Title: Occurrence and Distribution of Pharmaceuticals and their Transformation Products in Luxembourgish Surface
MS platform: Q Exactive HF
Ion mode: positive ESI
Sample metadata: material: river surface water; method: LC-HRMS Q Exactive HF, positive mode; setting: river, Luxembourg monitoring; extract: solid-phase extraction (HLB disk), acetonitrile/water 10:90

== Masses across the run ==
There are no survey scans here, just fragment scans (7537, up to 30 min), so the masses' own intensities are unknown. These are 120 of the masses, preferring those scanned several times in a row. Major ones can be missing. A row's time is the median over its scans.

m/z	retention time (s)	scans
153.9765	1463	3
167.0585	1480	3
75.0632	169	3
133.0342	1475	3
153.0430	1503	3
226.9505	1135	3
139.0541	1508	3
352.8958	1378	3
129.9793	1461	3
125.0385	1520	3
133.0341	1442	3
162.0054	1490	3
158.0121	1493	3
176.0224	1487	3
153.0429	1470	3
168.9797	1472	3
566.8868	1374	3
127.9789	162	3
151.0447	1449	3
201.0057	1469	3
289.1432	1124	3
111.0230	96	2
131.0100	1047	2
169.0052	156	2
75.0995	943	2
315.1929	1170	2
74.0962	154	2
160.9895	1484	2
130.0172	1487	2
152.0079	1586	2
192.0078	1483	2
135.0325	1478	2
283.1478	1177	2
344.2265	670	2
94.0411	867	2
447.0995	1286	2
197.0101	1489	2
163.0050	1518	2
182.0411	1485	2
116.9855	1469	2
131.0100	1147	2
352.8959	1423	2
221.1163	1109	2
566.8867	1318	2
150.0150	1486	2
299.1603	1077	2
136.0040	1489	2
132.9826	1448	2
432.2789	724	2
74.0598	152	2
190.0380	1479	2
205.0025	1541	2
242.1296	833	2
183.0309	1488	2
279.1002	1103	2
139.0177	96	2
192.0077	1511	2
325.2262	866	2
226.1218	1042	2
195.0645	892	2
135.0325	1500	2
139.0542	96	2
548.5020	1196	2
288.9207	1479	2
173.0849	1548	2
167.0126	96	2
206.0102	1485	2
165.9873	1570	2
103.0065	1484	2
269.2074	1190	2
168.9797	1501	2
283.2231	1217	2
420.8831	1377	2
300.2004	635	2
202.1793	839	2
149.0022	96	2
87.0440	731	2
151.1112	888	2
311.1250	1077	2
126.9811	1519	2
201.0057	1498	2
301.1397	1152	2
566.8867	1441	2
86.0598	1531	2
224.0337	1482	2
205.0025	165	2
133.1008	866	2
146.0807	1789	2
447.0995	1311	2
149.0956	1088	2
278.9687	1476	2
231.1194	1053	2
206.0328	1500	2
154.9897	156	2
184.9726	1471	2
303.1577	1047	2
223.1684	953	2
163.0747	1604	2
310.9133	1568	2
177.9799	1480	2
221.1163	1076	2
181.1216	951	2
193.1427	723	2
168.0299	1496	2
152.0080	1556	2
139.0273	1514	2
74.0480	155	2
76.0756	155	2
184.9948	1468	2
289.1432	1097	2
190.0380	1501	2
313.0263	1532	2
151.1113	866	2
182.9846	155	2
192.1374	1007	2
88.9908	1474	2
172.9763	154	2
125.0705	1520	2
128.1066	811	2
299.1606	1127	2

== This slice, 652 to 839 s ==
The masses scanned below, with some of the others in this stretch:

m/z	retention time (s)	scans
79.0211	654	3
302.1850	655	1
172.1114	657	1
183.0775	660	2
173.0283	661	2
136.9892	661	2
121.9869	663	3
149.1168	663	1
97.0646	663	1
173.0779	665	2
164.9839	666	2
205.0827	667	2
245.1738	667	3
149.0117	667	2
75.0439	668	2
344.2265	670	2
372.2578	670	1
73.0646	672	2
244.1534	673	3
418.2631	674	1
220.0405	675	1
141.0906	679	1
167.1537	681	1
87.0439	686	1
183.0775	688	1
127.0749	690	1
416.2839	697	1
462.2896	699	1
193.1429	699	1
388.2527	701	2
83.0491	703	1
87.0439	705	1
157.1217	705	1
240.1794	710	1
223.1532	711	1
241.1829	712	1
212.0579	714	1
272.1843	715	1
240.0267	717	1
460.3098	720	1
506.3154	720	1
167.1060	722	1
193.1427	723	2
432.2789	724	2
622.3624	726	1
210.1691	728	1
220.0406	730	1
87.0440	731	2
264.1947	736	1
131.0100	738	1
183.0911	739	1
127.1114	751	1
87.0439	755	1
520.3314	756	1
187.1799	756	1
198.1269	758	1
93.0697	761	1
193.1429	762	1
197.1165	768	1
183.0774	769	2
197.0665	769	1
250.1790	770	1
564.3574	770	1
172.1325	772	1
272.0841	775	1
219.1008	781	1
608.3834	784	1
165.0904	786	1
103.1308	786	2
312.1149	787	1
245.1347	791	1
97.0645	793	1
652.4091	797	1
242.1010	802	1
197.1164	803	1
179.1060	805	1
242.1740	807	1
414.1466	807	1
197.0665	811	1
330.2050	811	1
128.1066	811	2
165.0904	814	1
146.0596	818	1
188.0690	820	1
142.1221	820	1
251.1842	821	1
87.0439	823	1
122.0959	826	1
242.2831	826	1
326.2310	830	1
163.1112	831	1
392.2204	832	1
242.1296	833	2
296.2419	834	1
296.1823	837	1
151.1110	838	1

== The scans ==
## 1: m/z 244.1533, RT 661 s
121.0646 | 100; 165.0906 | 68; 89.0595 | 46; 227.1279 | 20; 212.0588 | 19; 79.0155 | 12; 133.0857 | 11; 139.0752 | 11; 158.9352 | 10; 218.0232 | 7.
[M+NH4]+ of C12H18O4; best candidate, uncertain: 2-[2-(2-phenoxyethoxy)ethoxy]ethanol, OCCOCCOCCOc1ccccc1.
Chance of each structure for C12H18O4 [M+NH4]+:
2-[2-(2-phenoxyethoxy)ethoxy]ethanol, OCCOCCOCCOc1ccccc1 (62%)
none of these (38%)
Fragment ions:
89.0595: C4H9O2+
121.0646: C8H9O+
133.0857: C6H13O3+
139.0752: C8H11O2+
165.0906: C10H13O2+
227.1279: C12H19O4+

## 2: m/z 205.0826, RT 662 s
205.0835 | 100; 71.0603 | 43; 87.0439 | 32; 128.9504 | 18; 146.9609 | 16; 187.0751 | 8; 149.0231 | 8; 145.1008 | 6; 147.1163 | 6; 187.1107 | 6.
Ion formula C10H14NaO3+; adduct and structure open. This ion alone may not settle the call.

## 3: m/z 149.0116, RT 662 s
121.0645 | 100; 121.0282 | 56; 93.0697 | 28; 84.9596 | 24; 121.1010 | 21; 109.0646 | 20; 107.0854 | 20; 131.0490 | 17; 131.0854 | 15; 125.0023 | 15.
No formula scored well. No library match.

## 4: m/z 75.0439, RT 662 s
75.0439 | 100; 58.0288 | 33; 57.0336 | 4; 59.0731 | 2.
Likely formula C3H6O2 ([M+H]+, ion C3H7O2+).

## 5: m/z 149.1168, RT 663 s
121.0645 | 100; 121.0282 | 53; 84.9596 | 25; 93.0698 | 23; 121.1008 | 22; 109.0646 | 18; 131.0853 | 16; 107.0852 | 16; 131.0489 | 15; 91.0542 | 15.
No formula scored well. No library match.

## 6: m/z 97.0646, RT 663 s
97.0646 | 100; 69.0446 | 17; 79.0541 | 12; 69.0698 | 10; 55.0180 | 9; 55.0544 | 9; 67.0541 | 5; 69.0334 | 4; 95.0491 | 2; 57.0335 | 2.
Likely formula C6H8O ([M+H]+, ion C6H9O+).
Chance of each structure for C6H8O [M+H]+:
2-cyclohexen-1-one, O=C1C=CCCC1 (25%)
3-methyl-2-cyclopenten-1-one, CC1=CC(=O)CC1 (11%)
CC1=CCCC1=O (6%)
none of these (58%)
Fragment ions:
55.0180: C3H3O+
55.0544: C4H7+
57.0335: C3H5O+
67.0541: C5H7+
69.0334: C4H5O+
69.0698: C5H9+
79.0541: C6H7+
97.0646: C6H9O+ precursor

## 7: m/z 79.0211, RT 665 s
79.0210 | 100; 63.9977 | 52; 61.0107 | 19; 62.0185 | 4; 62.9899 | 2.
[M+H]+ of C2H6OS: Dimethyl sulfoxide, C[S+](C)[O-].
Chance of each structure for C2H6OS [M+H]+:
Dimethyl sulfoxide, C[S+](C)[O-] (90%)
none of these (10%)
Fragment ions:
61.0107: C2H5S+
79.0210: C2H7OS+ precursor

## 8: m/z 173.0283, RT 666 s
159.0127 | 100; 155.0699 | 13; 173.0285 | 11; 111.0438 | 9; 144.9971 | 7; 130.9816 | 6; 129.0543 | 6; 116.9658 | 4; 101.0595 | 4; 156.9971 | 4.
Small ions: 111.0438 C6H7O2+. No formula scored well. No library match.

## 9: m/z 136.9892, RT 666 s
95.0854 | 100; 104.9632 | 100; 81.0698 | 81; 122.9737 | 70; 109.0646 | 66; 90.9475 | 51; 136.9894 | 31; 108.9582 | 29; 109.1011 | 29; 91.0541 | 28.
Likely iron adduct ion: FeC2H9O3+.

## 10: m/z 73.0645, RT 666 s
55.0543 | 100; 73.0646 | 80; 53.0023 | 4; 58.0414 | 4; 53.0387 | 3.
Likely formula C4H8O ([M+H]+, ion C4H9O+).
Chance of each structure for C4H8O [M+H]+:
Butanone, CCC(C)=O (47%)
2-methylpropanal, CC(C)C=O (11%)
none of these (42%)
Fragment ions:
55.0543: C4H7+
73.0646: C4H9O+ precursor

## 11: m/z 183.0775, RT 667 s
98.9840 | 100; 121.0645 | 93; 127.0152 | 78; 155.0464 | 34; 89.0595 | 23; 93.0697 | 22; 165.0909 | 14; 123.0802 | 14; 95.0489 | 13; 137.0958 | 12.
Tentatively Triethyl phosphate, CCOP(=O)(OCC)OCC or a related isomer (C6H15O4P, [M+H]+).
Chance of each structure for C6H15O4P [M+H]+:
Triethyl phosphate, CCOP(=O)(OCC)OCC (48%)
none of these (52%)
Fragment ions:
95.0489: C6H7O+
98.9840: H4O4P+
127.0152: C2H8O4P+
155.0464: C4H12O4P+

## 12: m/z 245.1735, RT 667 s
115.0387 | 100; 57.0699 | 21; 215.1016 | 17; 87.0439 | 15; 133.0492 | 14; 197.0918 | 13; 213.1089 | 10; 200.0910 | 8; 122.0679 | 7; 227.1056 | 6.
Ion formula probably C13H25O4+.
Fragment ions:
57.0699: C4H9+
87.0439: C4H7O2+
115.0387: C5H7O3+
133.0492: C5H9O4+

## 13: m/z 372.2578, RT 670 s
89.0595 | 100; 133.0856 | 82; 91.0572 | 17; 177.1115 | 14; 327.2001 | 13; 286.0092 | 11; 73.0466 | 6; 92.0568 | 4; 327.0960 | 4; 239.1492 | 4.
Likely formula C16H34O8 ([M+NH4]+, ion C16H38NO8+). Class: Organooxygen compounds.
Fragment ions:
89.0595: C4H9O2+
133.0856: C6H13O3+
177.1115: C8H17O4+
327.2001: C14H31O8+

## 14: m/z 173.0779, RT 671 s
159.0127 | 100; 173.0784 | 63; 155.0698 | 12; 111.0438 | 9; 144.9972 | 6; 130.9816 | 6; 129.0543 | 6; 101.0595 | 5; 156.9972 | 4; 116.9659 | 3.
Ion formula probably C6H14NaO4+. This spectrum alone may not be enough to confirm it. Some main peaks are unassigned, so the spectrum may be mixed.

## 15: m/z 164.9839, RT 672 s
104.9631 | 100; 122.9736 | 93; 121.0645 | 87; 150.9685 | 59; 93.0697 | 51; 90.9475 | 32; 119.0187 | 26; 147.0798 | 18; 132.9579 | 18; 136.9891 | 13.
Likely iron adduct ion: FeC3H9O4+.

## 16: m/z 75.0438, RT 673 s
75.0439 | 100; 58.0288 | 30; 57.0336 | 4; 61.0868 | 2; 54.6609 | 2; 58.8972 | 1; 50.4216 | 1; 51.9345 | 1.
Ion formula C3H7O2+; adduct and structure open.

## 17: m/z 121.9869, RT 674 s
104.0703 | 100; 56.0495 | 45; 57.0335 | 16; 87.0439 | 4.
No formula scored well. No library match.

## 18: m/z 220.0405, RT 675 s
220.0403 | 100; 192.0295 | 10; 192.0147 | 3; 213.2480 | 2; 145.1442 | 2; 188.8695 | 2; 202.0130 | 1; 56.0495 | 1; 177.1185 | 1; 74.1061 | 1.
Small ions: 56.0495 C3H6N+. No formula scored well. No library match.

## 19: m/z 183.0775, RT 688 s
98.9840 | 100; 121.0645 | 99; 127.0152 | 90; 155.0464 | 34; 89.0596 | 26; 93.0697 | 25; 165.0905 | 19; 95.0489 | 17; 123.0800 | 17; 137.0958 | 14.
Ion formula C11H12NaO+; adduct and structure open. This ion alone may not settle the call.
Fragment ions:
93.0697: C7H9+
95.0489: C6H7O+
121.0645: C8H9O+
123.0800: C8H11O+
127.0152: C7H4NaO+
155.0464: C9H8NaO+

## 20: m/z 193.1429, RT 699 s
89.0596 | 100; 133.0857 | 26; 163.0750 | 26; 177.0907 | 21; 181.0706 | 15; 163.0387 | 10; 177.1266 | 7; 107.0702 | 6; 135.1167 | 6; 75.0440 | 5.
Likely formula C9H20O4 ([M+H]+, ion C9H21O4+).
Fragment ions:
75.0440: C3H7O2+
89.0596: C4H9O2+
107.0702: C4H11O3+
133.0857: C6H13O3+

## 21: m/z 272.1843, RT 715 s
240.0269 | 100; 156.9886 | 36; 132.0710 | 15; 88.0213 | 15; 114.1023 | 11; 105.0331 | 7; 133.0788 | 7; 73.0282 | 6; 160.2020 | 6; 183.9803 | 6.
Small ions: 114.1023 C5H12N3+, 73.0282 C3H5O2+. No formula scored well. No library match.

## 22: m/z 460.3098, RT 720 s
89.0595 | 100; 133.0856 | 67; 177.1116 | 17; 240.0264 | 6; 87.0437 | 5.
Tentatively OCCOCCOCCOCCOCCCCOCCOCCOCCOCCO or a related isomer (C20H42O10, [M+NH4]+).
Chance of each structure for C20H42O10 [M+NH4]+:
OCCOCCOCCOCCOCCCCOCCOCCOCCOCCO (29%)
PEG-10EO, CCOCCOCCOCCOCCOCCOCCOCCOCCOCCO (8%)
none of these (63%)
Fragment ions:
87.0437: C4H7O2+
89.0595: C4H9O2+
133.0856: C6H13O3+
177.1116: C8H17O4+

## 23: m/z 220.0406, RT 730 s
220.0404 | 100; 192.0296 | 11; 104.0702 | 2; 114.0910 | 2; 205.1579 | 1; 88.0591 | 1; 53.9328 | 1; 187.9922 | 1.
No formula scored well. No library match.

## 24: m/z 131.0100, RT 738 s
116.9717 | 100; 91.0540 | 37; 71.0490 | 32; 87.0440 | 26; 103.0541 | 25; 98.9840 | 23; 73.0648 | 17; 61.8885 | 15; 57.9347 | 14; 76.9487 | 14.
Precursor loses CH4O to 98.9840. No formula scored well. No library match.

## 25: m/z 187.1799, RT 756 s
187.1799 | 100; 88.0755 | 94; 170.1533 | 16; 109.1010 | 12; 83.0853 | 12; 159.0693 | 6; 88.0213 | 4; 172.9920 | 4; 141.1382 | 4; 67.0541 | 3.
Likely formula C10H22N2O ([M+H]+, ion C10H23N2O+).
Fragment ions:
83.0853: C6H11+
88.0755: C4H10NO+
109.1010: C8H13+
170.1533: C10H20NO+
187.1799: C10H23N2O+ precursor

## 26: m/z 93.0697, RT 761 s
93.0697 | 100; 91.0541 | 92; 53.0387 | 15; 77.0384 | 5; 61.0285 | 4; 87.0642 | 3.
Ion formula C7H9+; adduct and structure open.

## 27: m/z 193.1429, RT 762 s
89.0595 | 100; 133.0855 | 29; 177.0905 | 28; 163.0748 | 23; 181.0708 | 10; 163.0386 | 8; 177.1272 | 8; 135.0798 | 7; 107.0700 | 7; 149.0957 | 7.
Likely formula C9H20O4 ([M+H]+, ion C9H21O4+).
Fragment ions:
89.0595: C4H9O2+
107.0700: C4H11O3+
133.0855: C6H13O3+

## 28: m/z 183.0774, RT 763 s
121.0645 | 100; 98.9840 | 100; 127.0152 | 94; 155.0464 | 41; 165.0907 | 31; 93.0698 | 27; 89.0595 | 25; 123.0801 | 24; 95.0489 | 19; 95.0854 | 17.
Ion formula C11H12NaO+; adduct and structure open. This ion alone may not settle the call.
Fragment ions:
93.0698: C7H9+
95.0489: C6H7O+
95.0854: C7H11+
121.0645: C8H9O+
123.0801: C8H11O+
127.0152: C7H4NaO+
155.0464: C9H8NaO+

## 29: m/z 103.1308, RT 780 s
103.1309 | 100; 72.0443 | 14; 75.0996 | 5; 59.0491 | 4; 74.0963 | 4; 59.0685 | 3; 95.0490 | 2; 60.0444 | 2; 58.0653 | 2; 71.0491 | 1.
Ion formula C6H16N+; adduct and structure open. What was isolated is the M+1 isotope of that ion.

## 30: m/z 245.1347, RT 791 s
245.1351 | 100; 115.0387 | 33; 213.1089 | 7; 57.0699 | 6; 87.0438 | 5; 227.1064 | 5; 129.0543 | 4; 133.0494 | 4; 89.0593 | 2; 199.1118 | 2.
Precursor loses CH4O to 213.1089. Small ions: 89.0593 C4H9O2+, 57.0699 C4H9+. No formula scored well. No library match.

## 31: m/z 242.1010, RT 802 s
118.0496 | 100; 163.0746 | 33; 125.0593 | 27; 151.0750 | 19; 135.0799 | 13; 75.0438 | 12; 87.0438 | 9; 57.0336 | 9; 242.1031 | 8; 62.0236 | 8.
Neutral formula C11H15NO5 ([M+H]+); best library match methocarbamol, SMILES COc1ccccc1OCC(O)COC(N)=O.
Fragment ions:
57.0336: C3H5O+
62.0236: CH4NO2+
75.0438: C3H7O2+
118.0496: C4H8NO3+
125.0593: C7H9O2+
135.0799: C9H11O+
151.0750: C9H11O2+
163.0746: C10H11O2+
242.1031: C11H16NO5+ precursor

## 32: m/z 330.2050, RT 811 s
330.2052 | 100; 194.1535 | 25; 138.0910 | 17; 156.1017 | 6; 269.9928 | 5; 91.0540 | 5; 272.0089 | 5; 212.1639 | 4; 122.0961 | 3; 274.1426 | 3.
Ion formula C20H28NO3+; adduct and structure open.
Chance of each structure for C20H28NO3 [M]+:
CCCC[N+]1(C)C2CC(OC(=O)Cc3ccccc3)CC1C1OC12 (10%)
CC(C)C[N+]1(C)C2CC(OC(=O)Cc3ccccc3)CC1C1OC12 (in silico) (6%)
none of these (84%)
Fragment ions:
91.0540: C7H7+
122.0961: C8H12N+
138.0910: C8H12NO+
156.1017: C8H14NO2+
194.1535: C12H20NO+
212.1639: C12H22NO2+
274.1426: C16H20NO3+
330.2052: C20H28NO3+ precursor

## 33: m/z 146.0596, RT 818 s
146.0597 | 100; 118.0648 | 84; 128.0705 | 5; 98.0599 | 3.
Ion formula C9H8NO+; adduct and structure open.
Fragment ions:
118.0648: C8H8N+
146.0597: C9H8NO+ precursor

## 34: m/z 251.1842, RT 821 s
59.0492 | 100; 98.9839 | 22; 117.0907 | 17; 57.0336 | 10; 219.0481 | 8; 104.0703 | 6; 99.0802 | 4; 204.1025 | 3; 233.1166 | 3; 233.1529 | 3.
Likely formula C12H26O5 ([M+H]+, ion C12H27O5+).
Chance of each structure for C12H26O5 [M+H]+:
Tetrapropylene glycol, CC(O)COC(C)COC(C)COC(C)CO (54%)
CC(O)COCC(C)OC(C)COCC(C)O (7%)
1-[2-[2-(2-hydroxypropoxy)propoxy]propoxy]propan-2-ol, CC(O)COCC(C)OCC(C)OCC(C)O (6%)
3-[3-[3-(3-hydroxypropoxy)propoxy]propoxy]propan-1-ol, OCCCOCCCOCCCOCCCO (4%)
none of these (29%)
Fragment ions:
57.0336: C3H5O+
59.0492: C3H7O+
117.0907: C6H13O2+

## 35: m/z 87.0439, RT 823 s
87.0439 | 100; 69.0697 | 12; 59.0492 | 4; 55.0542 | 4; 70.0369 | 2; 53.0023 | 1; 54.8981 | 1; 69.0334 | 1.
Ion formula C4H7O2+; adduct and structure open. This ion alone may not settle the call.

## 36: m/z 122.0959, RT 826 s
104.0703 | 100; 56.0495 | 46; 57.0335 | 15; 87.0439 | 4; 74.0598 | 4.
Ion formula C8H12N+; adduct and structure open.

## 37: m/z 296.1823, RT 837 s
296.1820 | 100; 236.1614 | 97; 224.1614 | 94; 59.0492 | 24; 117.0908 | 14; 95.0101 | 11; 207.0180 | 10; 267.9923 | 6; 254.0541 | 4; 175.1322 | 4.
Likely formula C14H27NO4 ([M+Na]+, ion C14H27NNaO4+). This ion alone may not settle the call.
Fragment ions:
59.0492: C3H7O+
95.0101: C3H4NaO2+
117.0908: C6H13O2+
224.1614: C11H23NNaO2+
236.1614: C12H23NNaO2+
296.1820: C14H27NNaO4+ precursor

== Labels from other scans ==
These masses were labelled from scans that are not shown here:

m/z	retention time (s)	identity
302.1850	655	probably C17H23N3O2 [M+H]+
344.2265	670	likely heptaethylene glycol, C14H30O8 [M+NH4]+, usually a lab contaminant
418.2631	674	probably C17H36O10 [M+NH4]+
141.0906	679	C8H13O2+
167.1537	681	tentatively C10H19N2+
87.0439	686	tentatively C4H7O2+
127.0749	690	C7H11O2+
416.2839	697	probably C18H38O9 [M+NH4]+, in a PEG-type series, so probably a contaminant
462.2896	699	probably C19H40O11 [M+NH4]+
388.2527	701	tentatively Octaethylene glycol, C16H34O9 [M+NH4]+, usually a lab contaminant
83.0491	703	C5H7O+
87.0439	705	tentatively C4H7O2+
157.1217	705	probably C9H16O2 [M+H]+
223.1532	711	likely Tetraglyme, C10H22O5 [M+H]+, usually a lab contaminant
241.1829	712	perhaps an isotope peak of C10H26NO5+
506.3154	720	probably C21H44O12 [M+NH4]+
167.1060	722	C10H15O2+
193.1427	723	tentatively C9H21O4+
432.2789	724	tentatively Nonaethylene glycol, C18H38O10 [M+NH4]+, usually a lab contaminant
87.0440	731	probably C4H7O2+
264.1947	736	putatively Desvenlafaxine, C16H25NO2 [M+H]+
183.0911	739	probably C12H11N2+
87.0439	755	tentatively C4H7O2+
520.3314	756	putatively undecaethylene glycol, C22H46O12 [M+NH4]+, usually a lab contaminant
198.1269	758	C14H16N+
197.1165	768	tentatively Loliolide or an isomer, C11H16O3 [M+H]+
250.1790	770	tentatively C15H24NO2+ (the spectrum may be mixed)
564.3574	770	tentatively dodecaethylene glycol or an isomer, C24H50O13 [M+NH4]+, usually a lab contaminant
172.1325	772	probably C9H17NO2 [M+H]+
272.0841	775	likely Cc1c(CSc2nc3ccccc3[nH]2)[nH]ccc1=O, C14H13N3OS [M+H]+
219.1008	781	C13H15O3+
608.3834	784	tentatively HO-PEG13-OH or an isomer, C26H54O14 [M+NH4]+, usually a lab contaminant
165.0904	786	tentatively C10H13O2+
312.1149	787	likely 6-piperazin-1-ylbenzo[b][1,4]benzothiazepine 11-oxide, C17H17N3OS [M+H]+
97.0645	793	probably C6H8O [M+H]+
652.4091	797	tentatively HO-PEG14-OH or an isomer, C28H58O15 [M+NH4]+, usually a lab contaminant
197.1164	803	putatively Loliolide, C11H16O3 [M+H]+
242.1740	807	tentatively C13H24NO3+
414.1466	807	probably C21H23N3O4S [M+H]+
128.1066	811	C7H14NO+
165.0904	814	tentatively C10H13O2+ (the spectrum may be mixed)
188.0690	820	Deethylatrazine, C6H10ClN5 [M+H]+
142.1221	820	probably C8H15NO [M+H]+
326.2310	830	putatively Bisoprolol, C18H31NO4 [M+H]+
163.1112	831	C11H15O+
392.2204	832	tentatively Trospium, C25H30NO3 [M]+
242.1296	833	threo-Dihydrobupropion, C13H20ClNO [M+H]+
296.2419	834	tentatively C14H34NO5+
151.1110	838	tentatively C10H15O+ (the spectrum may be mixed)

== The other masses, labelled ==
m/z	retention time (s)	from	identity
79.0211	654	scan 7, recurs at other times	Dimethyl sulfoxide, C2H6OS [M+H]+, usually a lab contaminant (perhaps background, or a peak's tail)
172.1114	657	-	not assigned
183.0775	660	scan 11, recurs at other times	tentatively Triethyl phosphate or an isomer, C6H15O4P [M+H]+, usually a lab contaminant (perhaps background, or a peak's tail)
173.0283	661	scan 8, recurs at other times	not assigned (perhaps background, or a peak's tail)
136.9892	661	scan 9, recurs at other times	probably an iron adduct ion (perhaps background, or a peak's tail)
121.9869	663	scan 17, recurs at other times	not assigned (perhaps background, or a peak's tail)
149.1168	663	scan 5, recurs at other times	not assigned (perhaps background, or a peak's tail)
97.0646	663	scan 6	probably C6H8O [M+H]+
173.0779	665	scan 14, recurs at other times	tentatively C6H14NaO4+ (the spectrum may be mixed) (perhaps background, or a peak's tail)
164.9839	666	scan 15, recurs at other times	probably an iron adduct ion (perhaps background, or a peak's tail)
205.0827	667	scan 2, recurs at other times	probably C10H14NaO3+ (perhaps background, or a peak's tail)
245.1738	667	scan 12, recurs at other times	tentatively C13H25O4+ (perhaps background, or a peak's tail)
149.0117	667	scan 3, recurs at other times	not assigned (perhaps background, or a peak's tail)
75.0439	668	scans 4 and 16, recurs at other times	probably C3H6O2 [M+H]+ (perhaps background, or a peak's tail)
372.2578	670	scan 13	probably C16H34O8 [M+NH4]+, in a PEG-type series, so probably a contaminant
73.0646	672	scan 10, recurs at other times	probably C4H8O [M+H]+ (perhaps background, or a peak's tail)
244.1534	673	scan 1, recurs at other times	tentatively 2-[2-(2-phenoxyethoxy)ethoxy]ethanol, C12H18O4 [M+NH4]+, usually a lab contaminant (perhaps background, or a peak's tail)
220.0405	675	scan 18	not assigned
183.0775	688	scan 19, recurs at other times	probably C11H12NaO+ (perhaps background, or a peak's tail)
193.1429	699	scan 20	probably C9H20O4 [M+H]+
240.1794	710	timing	probably [M+NH4]+ of the molecule that gives 223.1532 (likely Tetraglyme), usually a lab contaminant
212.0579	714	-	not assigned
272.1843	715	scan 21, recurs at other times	not assigned (perhaps background, or a peak's tail)
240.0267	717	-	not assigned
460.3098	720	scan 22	tentatively OCCOCCOCCOCCOCCCCOCCOCCOCCOCCO or an isomer, C20H42O10 [M+NH4]+, usually a lab contaminant
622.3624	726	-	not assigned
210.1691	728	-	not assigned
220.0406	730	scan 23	not assigned
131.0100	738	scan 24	not assigned
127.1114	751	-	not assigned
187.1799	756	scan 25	probably C10H22N2O [M+H]+
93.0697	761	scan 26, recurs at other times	probably C7H9+ (perhaps background, or a peak's tail)
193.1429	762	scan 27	probably C9H20O4 [M+H]+
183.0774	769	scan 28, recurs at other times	probably C11H12NaO+ (perhaps background, or a peak's tail)
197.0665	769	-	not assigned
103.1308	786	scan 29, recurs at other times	perhaps an isotope peak of C6H16N+ (perhaps background, or a peak's tail)
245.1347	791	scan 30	not assigned
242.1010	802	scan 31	putatively methocarbamol, C11H15NO5 [M+H]+
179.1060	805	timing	probably [M+H-H2O]+ of the molecule that gives 197.1164 (putatively Loliolide)
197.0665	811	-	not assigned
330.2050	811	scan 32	C20H28NO3+
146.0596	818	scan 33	C9H8NO+
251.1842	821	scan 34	probably C12H26O5 [M+H]+
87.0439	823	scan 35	probably C4H7O2+
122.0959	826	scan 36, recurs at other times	probably C8H12N+ (perhaps background, or a peak's tail)
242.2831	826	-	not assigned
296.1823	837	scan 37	probably C14H27NO4 [M+Na]+

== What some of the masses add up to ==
- At 711 s, 2 masses probably come from one molecule, likely Tetraglyme (C10H22O5), usually a lab contaminant: 223.1532 [M+H]+ and 240.1794 [M+NH4]+.
- At 803 s, 2 masses probably come from one molecule, putatively Loliolide (C11H16O3): 197.1164 [M+H]+ and 179.1060 [M+H-H2O]+.